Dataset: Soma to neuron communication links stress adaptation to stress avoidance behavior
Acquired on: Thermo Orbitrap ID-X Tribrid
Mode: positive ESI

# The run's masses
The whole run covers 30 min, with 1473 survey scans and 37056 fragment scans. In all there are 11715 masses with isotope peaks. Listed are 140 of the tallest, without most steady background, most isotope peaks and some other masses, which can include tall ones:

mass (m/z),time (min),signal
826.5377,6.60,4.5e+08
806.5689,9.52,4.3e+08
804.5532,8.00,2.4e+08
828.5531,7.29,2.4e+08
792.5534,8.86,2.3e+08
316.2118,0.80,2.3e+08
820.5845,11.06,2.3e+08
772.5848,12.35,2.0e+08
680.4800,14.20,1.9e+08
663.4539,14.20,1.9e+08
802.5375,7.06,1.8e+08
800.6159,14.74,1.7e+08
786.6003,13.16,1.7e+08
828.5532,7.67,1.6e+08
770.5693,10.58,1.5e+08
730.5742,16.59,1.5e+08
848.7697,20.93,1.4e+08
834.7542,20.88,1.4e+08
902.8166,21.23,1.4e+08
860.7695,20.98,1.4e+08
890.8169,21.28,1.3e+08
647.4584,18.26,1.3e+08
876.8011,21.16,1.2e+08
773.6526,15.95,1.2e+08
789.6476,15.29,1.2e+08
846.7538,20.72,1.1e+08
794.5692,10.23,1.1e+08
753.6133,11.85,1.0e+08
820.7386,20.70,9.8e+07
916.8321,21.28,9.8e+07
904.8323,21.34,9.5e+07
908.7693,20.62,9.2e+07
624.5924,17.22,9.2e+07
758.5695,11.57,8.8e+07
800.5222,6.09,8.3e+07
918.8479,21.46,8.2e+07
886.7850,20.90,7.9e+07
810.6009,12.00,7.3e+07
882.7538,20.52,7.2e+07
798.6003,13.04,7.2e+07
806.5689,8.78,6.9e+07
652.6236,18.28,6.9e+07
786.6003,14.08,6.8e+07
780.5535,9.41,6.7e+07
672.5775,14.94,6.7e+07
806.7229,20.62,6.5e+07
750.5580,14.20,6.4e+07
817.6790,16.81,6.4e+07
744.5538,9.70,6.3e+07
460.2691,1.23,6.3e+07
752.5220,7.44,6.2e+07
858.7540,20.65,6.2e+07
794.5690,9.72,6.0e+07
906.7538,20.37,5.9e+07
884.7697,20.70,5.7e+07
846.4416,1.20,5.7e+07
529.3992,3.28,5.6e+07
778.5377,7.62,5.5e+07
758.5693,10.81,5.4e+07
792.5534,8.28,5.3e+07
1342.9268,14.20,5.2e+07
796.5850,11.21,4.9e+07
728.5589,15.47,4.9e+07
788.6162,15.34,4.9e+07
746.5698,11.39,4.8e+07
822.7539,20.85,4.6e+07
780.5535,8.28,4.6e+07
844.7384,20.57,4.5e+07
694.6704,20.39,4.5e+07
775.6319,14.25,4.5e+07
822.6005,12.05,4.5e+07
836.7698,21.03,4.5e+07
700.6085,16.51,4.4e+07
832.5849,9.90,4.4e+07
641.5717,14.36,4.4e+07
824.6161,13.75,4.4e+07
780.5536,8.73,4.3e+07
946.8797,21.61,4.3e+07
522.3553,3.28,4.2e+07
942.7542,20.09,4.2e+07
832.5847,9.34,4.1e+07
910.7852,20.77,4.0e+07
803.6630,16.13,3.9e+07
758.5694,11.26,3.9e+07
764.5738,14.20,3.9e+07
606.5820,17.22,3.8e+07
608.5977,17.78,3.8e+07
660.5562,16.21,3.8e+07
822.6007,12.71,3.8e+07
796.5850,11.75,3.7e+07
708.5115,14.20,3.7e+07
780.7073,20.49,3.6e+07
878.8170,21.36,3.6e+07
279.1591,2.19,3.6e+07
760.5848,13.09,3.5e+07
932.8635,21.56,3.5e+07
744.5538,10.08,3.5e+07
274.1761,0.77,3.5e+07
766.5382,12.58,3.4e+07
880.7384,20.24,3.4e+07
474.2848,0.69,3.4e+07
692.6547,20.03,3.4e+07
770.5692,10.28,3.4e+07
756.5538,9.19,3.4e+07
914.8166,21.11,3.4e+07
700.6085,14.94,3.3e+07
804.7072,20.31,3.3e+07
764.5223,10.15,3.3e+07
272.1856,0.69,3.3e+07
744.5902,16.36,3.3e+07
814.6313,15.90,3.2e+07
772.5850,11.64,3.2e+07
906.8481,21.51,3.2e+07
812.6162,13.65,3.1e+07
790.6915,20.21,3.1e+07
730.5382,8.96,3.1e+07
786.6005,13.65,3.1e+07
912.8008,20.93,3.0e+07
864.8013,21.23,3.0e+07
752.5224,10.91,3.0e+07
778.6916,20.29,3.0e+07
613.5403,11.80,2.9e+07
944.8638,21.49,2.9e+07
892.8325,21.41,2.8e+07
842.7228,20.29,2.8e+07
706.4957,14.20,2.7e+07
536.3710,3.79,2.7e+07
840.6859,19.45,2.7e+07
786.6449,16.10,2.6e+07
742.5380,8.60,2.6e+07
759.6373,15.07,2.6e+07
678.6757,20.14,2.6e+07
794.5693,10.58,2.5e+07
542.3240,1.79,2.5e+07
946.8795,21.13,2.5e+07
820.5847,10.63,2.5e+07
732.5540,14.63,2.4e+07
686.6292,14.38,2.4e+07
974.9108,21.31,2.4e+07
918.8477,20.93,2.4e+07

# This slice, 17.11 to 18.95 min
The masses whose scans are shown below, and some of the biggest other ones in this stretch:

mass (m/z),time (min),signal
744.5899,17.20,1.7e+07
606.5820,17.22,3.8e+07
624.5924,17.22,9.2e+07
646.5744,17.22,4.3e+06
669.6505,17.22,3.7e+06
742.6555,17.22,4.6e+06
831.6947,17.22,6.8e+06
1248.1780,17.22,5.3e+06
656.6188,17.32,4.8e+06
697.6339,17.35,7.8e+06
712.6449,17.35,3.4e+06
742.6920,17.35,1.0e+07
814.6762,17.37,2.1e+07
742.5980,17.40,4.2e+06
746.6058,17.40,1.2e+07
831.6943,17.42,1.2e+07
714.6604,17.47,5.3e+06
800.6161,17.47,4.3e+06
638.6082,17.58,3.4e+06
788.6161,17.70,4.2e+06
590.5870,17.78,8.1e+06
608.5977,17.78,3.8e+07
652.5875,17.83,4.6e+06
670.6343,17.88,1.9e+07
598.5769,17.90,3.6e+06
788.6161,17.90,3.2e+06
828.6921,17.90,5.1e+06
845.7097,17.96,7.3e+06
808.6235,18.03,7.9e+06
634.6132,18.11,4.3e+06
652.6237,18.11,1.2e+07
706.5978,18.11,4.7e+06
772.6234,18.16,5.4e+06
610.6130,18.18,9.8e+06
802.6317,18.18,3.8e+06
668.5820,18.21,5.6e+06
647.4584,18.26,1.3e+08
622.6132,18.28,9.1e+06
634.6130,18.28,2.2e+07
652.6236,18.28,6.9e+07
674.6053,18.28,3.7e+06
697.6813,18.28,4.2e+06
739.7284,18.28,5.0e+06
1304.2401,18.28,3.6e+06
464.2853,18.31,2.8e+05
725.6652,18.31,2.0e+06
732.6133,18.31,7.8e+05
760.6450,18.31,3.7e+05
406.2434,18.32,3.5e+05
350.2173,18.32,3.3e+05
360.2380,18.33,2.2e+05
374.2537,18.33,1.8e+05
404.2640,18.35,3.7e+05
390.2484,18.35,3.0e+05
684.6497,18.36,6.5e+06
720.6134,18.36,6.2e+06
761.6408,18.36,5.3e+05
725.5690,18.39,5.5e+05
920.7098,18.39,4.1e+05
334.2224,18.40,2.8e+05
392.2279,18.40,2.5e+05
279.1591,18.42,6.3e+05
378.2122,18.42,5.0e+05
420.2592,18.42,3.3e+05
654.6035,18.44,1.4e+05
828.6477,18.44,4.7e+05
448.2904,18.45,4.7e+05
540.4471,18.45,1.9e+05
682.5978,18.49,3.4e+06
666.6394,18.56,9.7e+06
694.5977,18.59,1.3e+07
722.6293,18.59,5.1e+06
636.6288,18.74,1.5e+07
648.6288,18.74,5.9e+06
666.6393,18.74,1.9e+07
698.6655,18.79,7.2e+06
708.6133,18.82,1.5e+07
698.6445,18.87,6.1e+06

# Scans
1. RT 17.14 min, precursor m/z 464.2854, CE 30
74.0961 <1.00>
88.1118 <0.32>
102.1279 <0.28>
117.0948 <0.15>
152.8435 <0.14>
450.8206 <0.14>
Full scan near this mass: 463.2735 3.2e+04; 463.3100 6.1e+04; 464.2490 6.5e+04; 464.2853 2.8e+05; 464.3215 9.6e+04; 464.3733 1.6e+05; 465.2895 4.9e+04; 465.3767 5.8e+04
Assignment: By mass alone: 102.1279 C6H16N+, 88.1118 C5H14N+, 74.0961 C4H12N+. Formula candidates: C22H42NO9+, score 0.69. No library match. The spectrum may be mixed.

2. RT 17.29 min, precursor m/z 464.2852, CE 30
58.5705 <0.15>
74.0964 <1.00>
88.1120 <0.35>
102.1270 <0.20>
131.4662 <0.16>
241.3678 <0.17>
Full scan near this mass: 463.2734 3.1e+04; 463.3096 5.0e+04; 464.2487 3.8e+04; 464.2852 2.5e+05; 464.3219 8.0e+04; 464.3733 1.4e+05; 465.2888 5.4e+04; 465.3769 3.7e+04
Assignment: Best ion formula, uncertain: C22H42NO9+. This ion alone may not settle the call. The spectrum may be mixed.
Peak formulas, by exact mass: 74.0964: C4H12N+ | 88.1120: C5H14N+ | 102.1270: C6H16N+

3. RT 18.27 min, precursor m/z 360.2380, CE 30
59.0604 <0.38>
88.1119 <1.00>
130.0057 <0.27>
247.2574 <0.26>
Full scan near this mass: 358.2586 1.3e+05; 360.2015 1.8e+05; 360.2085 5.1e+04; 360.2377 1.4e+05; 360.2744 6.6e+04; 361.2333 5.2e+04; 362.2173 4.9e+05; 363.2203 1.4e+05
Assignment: Best ion formula, uncertain: C18H34NO6+. This scan alone may not settle the call. The spectrum may be mixed.
Peak formulas, by exact mass: 88.1119: C5H14N+

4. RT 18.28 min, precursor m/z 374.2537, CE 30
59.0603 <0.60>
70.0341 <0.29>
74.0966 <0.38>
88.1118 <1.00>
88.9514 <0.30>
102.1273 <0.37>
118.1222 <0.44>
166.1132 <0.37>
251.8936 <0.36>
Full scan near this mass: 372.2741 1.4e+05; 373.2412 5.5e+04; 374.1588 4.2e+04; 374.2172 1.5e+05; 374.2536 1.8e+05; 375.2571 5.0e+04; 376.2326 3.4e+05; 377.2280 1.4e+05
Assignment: Best ion formula, uncertain: C19H36NO6+. This scan alone may not settle the call. The spectrum may be mixed.
Peak formulas, by exact mass: 74.0966: C4H12N+ | 88.1118: C5H14N+ | 102.1273: C6H16N+ | 118.1222: C6H16NO+

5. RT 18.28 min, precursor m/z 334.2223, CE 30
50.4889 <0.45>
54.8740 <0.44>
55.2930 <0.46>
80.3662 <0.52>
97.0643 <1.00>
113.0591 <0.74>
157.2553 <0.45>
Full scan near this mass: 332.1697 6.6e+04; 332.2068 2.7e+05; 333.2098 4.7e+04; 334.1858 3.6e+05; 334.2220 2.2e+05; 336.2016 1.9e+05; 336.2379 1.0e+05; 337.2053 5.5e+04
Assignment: Ion formula C16H32NO6+; adduct and structure open. This scan alone may not settle the call. Some main peaks are unassigned, so the spectrum may be mixed. The spectrum may be mixed.

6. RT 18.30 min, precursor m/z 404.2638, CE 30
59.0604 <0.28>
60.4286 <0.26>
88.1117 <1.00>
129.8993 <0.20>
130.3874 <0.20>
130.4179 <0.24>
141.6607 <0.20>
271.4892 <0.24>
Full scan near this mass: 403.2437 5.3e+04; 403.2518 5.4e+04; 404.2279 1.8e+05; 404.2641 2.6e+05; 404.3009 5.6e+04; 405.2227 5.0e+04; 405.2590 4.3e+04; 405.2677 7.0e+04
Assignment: Best ion formula, uncertain: C20H38NO7+. This scan alone may not settle the call. Some main peaks are unassigned, so the spectrum may be mixed.

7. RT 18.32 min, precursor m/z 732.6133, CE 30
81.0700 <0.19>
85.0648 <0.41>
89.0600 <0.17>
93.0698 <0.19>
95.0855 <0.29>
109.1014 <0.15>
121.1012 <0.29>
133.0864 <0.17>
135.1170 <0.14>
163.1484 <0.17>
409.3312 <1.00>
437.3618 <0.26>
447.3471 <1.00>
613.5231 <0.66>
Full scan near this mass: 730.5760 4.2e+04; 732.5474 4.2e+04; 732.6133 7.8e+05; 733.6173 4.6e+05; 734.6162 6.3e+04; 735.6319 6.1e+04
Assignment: Likely formula C45H78O6 ([M+NH4]+, ion C45H82NO6+).
Peak formulas, by exact mass: 81.0700: C6H9+ | 85.0648: C5H9O+ | 93.0698: C7H9+ | 95.0855: C7H11+ | 109.1014: C8H13+ | 121.1012: C9H13+ | 135.1170: C10H15+ | 163.1484: C12H19+ | 409.3312: C25H45O4+ | 437.3618: C27H49O4+ | 447.3471: C28H47O4+

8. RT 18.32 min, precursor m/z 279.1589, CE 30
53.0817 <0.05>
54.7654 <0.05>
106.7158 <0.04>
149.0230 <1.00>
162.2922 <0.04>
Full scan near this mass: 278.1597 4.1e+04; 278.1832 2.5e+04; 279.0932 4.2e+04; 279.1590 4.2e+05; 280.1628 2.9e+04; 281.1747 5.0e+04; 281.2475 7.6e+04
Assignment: Ion formula C16H23O4+; adduct and structure open. Likely class: Benzene and substituted derivatives. This scan alone may not settle the call.
Candidates for C16H22O4 [M+H]+, with the chance of each: Dibutyl phthalate, CCCCOC(=O)c1ccccc1C(=O)OCCCC (24%) | Diisobutyl phthalate, CC(C)COC(=O)c1ccccc1C(=O)OCC(C)C (15%) | Octyl hydrogen phthalate, CCCCCCCCOC(=O)c1ccccc1C(=O)O (3%) | other (58%)
Peak formulas, by exact mass: 149.0230: C8H5O3+

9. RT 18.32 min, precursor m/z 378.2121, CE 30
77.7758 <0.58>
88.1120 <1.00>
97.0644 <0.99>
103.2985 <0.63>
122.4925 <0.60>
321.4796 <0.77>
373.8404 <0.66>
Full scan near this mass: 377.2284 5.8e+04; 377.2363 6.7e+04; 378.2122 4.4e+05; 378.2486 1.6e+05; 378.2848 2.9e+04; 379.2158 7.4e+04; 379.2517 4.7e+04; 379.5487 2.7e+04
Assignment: Best ion formula, uncertain: C17H32NO8+. This scan alone may not settle the call. Some main peaks are unassigned, so the spectrum may be mixed.

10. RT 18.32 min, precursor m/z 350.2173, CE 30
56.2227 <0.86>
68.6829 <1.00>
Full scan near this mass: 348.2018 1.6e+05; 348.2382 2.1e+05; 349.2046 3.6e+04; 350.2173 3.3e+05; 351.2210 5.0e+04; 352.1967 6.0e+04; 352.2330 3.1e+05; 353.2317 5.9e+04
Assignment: Ion formula C16H32NO7+; adduct and structure open. This scan alone may not settle the call. Some main peaks are unassigned, so the spectrum may be mixed.

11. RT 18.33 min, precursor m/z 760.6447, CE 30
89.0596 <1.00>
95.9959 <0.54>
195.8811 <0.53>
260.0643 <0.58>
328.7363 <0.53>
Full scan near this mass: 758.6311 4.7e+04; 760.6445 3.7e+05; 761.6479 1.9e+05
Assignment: Best ion formula, uncertain: C47H86NO6+. Some main peaks are unassigned, so the spectrum may be mixed.

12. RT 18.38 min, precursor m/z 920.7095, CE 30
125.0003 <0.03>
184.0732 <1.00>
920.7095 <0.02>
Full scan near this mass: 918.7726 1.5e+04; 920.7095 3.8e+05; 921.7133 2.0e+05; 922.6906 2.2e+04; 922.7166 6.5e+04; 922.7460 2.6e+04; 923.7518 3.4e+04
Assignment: Likely formula C54H98NO8P ([M+H]+, ion C54H99NO8P+). Likely class: Glycerophospholipids.
Peak formulas, by exact mass: 184.0732: C5H15NO4P+ | 920.7095: C54H99NO8P+ precursor

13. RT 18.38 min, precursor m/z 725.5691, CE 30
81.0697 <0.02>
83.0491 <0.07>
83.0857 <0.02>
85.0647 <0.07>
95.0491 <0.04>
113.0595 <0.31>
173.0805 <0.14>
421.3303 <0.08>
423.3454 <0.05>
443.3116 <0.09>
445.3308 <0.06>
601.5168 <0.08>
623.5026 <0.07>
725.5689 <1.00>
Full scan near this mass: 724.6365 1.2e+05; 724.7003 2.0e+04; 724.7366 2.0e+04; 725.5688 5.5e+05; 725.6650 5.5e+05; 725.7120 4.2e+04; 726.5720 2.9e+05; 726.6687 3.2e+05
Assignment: Best ion formula, uncertain: C44H78NaO6+.
Peak formulas, by exact mass: 81.0697: C6H9+ | 83.0491: C5H7O+ | 83.0857: C6H11+ | 85.0647: C5H9O+ | 95.0491: C6H7O+ | 113.0595: C6H9O2+ | 173.0805: C8H13O4+ | 421.3303: C26H45O4+ | 423.3454: C26H47O4+ | 443.3116: C26H44NaO4+ | 445.3308: C28H45O4+ | 623.5026: C41H67O4+ | 725.5689: C44H78NaO6+ precursor

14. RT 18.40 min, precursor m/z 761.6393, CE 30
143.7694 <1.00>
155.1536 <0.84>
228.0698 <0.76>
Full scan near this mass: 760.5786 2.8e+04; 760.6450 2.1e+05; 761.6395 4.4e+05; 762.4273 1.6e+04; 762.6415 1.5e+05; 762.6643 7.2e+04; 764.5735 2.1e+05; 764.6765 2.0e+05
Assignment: Ion formula C46H85N2O6+; adduct and structure open. This ion alone may not settle the call.

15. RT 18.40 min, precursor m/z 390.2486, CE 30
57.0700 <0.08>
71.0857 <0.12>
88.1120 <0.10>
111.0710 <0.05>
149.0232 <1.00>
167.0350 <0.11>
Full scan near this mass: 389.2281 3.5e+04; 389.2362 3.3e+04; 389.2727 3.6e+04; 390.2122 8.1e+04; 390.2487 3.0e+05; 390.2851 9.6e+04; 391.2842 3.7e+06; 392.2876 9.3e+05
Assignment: By mass alone: 88.1120 C5H14N+, 71.0857 C5H11+, 57.0700 C4H9+. Formula: undetermined. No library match.

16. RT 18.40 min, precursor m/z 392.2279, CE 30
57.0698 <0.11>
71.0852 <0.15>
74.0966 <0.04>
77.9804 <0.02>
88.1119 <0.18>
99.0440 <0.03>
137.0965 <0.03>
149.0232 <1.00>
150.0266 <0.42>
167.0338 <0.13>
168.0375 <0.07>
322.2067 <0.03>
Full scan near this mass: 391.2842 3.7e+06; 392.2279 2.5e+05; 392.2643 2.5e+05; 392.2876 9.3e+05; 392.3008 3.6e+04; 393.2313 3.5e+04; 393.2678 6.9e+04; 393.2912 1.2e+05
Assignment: Best ion formula, uncertain: C18H34NO8+. This ion alone may not settle the call. The spectrum may be mixed.
Peak formulas, by exact mass: 57.0698: C4H9+ | 71.0852: C5H11+ | 88.1119: C5H14N+ | 149.0232: C8H5O3+ | 167.0338: C8H7O4+

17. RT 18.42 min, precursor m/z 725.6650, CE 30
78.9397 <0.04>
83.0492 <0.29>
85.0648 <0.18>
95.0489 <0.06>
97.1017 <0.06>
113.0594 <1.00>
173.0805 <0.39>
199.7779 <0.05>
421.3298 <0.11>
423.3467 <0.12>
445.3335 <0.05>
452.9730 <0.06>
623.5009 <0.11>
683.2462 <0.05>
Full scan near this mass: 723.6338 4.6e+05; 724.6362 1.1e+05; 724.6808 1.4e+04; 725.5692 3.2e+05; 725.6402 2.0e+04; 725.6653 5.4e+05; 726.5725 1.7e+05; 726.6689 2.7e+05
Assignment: Formula candidates: C45H89O6+, score 0.91. Top candidate: [M+H]+ of C45H88O6. If C45H89O6+: fragments: 173.0805 C8H13O4+, 113.0594 C6H9O2+, 97.1017 C7H13+, 95.0489 C6H7O+, 85.0648 C5H9O+, 83.0492 C5H7O+. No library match.

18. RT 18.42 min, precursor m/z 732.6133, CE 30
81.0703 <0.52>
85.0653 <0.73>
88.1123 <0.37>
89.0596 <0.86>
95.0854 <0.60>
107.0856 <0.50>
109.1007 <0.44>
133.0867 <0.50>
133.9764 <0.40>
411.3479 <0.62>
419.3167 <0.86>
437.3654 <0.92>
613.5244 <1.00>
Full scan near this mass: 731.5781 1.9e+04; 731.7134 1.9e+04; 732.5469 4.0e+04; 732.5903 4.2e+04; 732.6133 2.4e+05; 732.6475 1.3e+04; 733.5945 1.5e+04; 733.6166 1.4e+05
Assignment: Best ion formula, uncertain: C45H82NO6+. This scan alone may not settle the call.
Peak formulas, by exact mass: 81.0703: C6H9+ | 85.0653: C5H9O+ | 95.0854: C7H11+ | 107.0856: C8H11+ | 109.1007: C8H13+ | 411.3479: C28H45NO+•

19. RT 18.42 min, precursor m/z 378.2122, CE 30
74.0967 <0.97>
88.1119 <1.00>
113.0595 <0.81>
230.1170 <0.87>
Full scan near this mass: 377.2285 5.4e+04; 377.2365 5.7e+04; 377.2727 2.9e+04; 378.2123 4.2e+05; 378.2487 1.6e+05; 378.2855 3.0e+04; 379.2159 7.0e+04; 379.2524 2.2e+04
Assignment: Best ion formula, uncertain: C17H32NO8+.
Peak formulas, by exact mass: 74.0967: C4H12N+ | 88.1119: C5H14N+ | 113.0595: C6H9O2+ | 230.1170: C14H16NO2+

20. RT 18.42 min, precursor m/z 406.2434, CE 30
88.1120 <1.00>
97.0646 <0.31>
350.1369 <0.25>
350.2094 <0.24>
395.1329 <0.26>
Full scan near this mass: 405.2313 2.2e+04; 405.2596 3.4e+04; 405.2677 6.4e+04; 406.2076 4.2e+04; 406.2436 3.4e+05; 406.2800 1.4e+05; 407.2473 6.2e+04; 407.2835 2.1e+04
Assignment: By mass alone: 97.0646 C6H9O+, 88.1120 C5H14N+. Formula candidates: C19H36NO8+, score 0.34. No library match.

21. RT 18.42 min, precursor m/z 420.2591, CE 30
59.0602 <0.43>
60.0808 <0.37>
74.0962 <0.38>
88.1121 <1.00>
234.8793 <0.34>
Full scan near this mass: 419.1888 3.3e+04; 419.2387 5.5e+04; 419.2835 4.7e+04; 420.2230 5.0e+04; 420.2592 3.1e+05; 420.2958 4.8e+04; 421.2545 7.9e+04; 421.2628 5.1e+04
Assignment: Best ion formula, uncertain: C20H38NO8+. This scan alone may not settle the call.
Peak formulas, by exact mass: 60.0808: C3H10N+ | 74.0962: C4H12N+ | 88.1121: C5H14N+

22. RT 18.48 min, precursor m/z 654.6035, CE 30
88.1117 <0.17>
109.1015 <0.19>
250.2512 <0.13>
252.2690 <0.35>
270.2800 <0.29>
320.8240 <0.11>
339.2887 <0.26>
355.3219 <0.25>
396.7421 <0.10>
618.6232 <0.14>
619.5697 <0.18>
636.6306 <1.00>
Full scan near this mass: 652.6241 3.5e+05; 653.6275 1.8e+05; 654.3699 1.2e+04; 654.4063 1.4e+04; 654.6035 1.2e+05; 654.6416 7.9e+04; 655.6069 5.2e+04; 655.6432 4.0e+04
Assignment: Ion formula C40H80NO5+; adduct and structure open.

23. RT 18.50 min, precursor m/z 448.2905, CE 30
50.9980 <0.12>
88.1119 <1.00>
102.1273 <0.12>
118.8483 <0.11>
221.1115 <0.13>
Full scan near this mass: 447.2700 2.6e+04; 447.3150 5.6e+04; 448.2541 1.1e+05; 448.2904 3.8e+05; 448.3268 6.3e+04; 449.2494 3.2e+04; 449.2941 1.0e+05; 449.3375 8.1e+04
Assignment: By mass alone: 102.1273 C6H16N+, 88.1119 C5H14N+. Formula candidates: C22H42NO8+, score 0.50. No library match.

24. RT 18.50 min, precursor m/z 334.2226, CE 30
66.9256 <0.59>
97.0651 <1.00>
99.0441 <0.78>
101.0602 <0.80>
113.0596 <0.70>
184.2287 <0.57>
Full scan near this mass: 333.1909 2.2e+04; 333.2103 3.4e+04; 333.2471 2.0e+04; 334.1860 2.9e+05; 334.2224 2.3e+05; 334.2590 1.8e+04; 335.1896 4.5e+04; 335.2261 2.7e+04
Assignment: Best ion formula, uncertain: C16H32NO6+. The spectrum may be mixed.
Peak formulas, by exact mass: 97.0651: C6H9O+ | 99.0441: C5H7O2+ | 101.0602: C5H9O2+ | 113.0596: C6H9O2+

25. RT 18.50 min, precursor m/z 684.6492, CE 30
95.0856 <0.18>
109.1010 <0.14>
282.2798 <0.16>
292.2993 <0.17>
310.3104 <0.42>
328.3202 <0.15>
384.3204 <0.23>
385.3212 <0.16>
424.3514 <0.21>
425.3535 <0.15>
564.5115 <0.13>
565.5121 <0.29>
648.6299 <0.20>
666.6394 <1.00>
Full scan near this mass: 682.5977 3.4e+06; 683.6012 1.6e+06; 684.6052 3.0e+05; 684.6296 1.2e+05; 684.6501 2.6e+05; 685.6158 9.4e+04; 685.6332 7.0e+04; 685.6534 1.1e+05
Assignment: Likely the lipid Cer 42:0;O4 (C42H85NO5, [M+H]+). The spectrum may be mixed.
Peak formulas, by exact mass: 95.0856: C7H11+ | 109.1010: C8H13+ | 292.2993: C20H38N+ | 310.3104: C20H40NO+ | 328.3202: C20H42NO2+ | 666.6394: C42H84NO4+

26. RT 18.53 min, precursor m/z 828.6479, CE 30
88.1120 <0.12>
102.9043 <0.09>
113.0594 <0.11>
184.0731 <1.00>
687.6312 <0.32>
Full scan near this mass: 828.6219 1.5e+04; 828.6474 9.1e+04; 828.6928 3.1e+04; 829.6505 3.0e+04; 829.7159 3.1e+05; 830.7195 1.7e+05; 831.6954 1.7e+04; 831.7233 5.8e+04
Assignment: Best ion formula, uncertain: C47H91NO8P+. Likely class: Glycerophospholipids.
Peak formulas, by exact mass: 88.1120: C5H14N+ | 113.0594: C6H9O2+ | 184.0731: C5H15NO4P+

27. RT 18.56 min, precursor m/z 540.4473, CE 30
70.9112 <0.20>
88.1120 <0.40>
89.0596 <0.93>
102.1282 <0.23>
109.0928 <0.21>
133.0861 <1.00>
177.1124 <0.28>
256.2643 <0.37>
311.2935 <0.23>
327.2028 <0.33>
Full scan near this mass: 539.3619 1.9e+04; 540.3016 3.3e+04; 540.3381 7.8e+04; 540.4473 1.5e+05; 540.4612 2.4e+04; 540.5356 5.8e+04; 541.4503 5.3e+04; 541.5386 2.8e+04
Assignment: Best ion formula, uncertain: C28H62NO8+. Likely class: Organooxygen compounds. The spectrum may be mixed.

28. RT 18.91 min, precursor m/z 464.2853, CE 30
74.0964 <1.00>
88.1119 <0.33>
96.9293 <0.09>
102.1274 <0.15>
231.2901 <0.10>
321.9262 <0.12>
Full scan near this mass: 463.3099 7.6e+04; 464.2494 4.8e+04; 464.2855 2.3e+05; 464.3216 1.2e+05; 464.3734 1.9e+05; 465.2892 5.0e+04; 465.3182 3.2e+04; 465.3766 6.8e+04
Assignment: By mass alone: 102.1274 C6H16N+, 88.1119 C5H14N+, 74.0964 C4H12N+. Formula candidates: C22H42NO9+, score 0.73. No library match. The spectrum may be mixed.

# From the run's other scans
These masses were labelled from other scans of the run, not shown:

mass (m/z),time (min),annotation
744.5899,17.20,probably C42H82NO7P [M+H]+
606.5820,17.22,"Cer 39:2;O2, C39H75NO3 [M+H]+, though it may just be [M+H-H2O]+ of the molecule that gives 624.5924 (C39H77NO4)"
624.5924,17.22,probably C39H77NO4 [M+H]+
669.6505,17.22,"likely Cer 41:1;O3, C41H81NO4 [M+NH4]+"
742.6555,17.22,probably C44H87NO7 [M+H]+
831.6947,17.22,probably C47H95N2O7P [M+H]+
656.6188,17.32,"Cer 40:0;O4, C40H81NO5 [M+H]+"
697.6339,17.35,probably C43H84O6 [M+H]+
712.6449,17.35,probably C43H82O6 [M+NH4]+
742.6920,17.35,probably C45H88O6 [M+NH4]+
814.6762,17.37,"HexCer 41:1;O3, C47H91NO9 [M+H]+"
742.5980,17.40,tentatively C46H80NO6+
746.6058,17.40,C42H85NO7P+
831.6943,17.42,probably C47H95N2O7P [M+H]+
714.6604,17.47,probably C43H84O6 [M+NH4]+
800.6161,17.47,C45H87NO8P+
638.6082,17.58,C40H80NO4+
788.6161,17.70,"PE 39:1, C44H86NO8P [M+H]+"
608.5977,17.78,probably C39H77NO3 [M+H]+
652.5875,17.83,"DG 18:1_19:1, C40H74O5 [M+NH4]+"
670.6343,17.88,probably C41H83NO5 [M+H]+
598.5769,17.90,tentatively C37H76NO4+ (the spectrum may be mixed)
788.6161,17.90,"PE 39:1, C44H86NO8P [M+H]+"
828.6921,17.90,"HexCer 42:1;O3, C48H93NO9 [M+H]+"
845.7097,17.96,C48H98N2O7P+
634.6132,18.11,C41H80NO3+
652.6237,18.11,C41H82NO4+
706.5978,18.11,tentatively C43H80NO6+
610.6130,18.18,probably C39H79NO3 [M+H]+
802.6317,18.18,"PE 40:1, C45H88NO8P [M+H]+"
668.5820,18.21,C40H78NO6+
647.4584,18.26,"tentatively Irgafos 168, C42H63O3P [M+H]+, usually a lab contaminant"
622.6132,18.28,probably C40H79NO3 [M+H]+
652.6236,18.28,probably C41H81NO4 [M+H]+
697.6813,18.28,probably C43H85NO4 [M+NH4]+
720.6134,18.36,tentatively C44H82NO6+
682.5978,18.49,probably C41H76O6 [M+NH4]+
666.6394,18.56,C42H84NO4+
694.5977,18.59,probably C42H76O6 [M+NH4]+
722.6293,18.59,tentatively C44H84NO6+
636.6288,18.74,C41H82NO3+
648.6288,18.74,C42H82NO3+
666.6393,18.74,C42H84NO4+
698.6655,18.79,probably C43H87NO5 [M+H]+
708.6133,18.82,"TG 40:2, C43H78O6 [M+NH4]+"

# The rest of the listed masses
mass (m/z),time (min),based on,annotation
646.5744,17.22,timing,probably [M+Na]+ of the molecule that gives 624.5924 (C39H77NO4)
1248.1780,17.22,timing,probably [2M+H]+ of the molecule that gives 624.5924 (C39H77NO4)
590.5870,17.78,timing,probably [M+H-H2O]+ of the molecule that gives 608.5977 (C39H77NO3)
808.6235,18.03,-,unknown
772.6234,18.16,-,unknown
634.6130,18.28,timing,probably [M+H-H2O]+ of the molecule that gives 652.6236 (C41H81NO4)
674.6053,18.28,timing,probably [M+Na]+ of the molecule that gives 652.6236 (C41H81NO4)
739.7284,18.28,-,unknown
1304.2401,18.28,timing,probably [2M+H]+ of the molecule that gives 652.6236 (C41H81NO4)
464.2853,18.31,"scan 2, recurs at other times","tentatively C22H42NO9+ (the spectrum may be mixed) (perhaps background, or a peak's tail)"
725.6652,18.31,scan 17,unknown
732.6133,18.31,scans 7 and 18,probably C45H78O6 [M+NH4]+
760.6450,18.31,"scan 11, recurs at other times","tentatively C47H86NO6+ (the spectrum may be mixed) (perhaps background, or a peak's tail)"
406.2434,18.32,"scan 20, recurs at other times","unknown (perhaps background, or a peak's tail)"
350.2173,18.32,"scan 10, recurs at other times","probably C16H32NO7+ (the spectrum may be mixed) (perhaps background, or a peak's tail)"
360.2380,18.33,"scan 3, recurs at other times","tentatively C18H34NO6+ (the spectrum may be mixed) (perhaps background, or a peak's tail)"
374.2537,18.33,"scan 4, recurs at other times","tentatively C19H36NO6+ (the spectrum may be mixed) (perhaps background, or a peak's tail)"
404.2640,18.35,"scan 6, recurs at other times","tentatively C20H38NO7+ (the spectrum may be mixed) (perhaps background, or a peak's tail)"
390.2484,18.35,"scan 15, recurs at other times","unknown (perhaps background, or a peak's tail)"
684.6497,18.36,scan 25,"likely Cer 42:0;O4, C42H85NO5 [M+H]+ (the spectrum may be mixed)"
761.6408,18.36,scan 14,probably C46H85N2O6+
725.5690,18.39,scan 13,tentatively C44H78NaO6+
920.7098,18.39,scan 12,probably C54H98NO8P [M+H]+
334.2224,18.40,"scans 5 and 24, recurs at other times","probably C16H32NO6+ (the spectrum may be mixed) (perhaps background, or a peak's tail)"
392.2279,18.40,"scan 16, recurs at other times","tentatively C18H34NO8+ (the spectrum may be mixed) (perhaps background, or a peak's tail)"
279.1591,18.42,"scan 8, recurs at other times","probably C16H23O4+ (perhaps background, or a peak's tail)"
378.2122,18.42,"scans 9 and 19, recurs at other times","tentatively C17H32NO8+ (the spectrum may be mixed) (perhaps background, or a peak's tail)"
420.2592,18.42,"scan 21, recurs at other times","tentatively C20H38NO8+ (perhaps background, or a peak's tail)"
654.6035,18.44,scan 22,probably C40H80NO5+
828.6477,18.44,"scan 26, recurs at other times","tentatively C47H91NO8P+ (perhaps background, or a peak's tail)"
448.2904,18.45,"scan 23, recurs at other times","unknown (perhaps background, or a peak's tail)"
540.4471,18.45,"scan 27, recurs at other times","tentatively C28H62NO8+ (the spectrum may be mixed) (perhaps background, or a peak's tail)"
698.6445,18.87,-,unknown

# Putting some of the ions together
- At 17.22 min, 3 masses probably come from one molecule, C39H77NO4: 624.5924 [M+H]+, 646.5744 [M+Na]+ and 1248.1780 [2M+H]+.
- At 17.78 min, 2 masses probably come from one molecule, C39H77NO3: 608.5977 [M+H]+ and 590.5870 [M+H-H2O]+.
- At 18.28 min, 4 masses probably come from one molecule, C41H81NO4: 652.6236 [M+H]+, 674.6053 [M+Na]+, 634.6130 [M+H-H2O]+ and 1304.2401 [2M+H]+.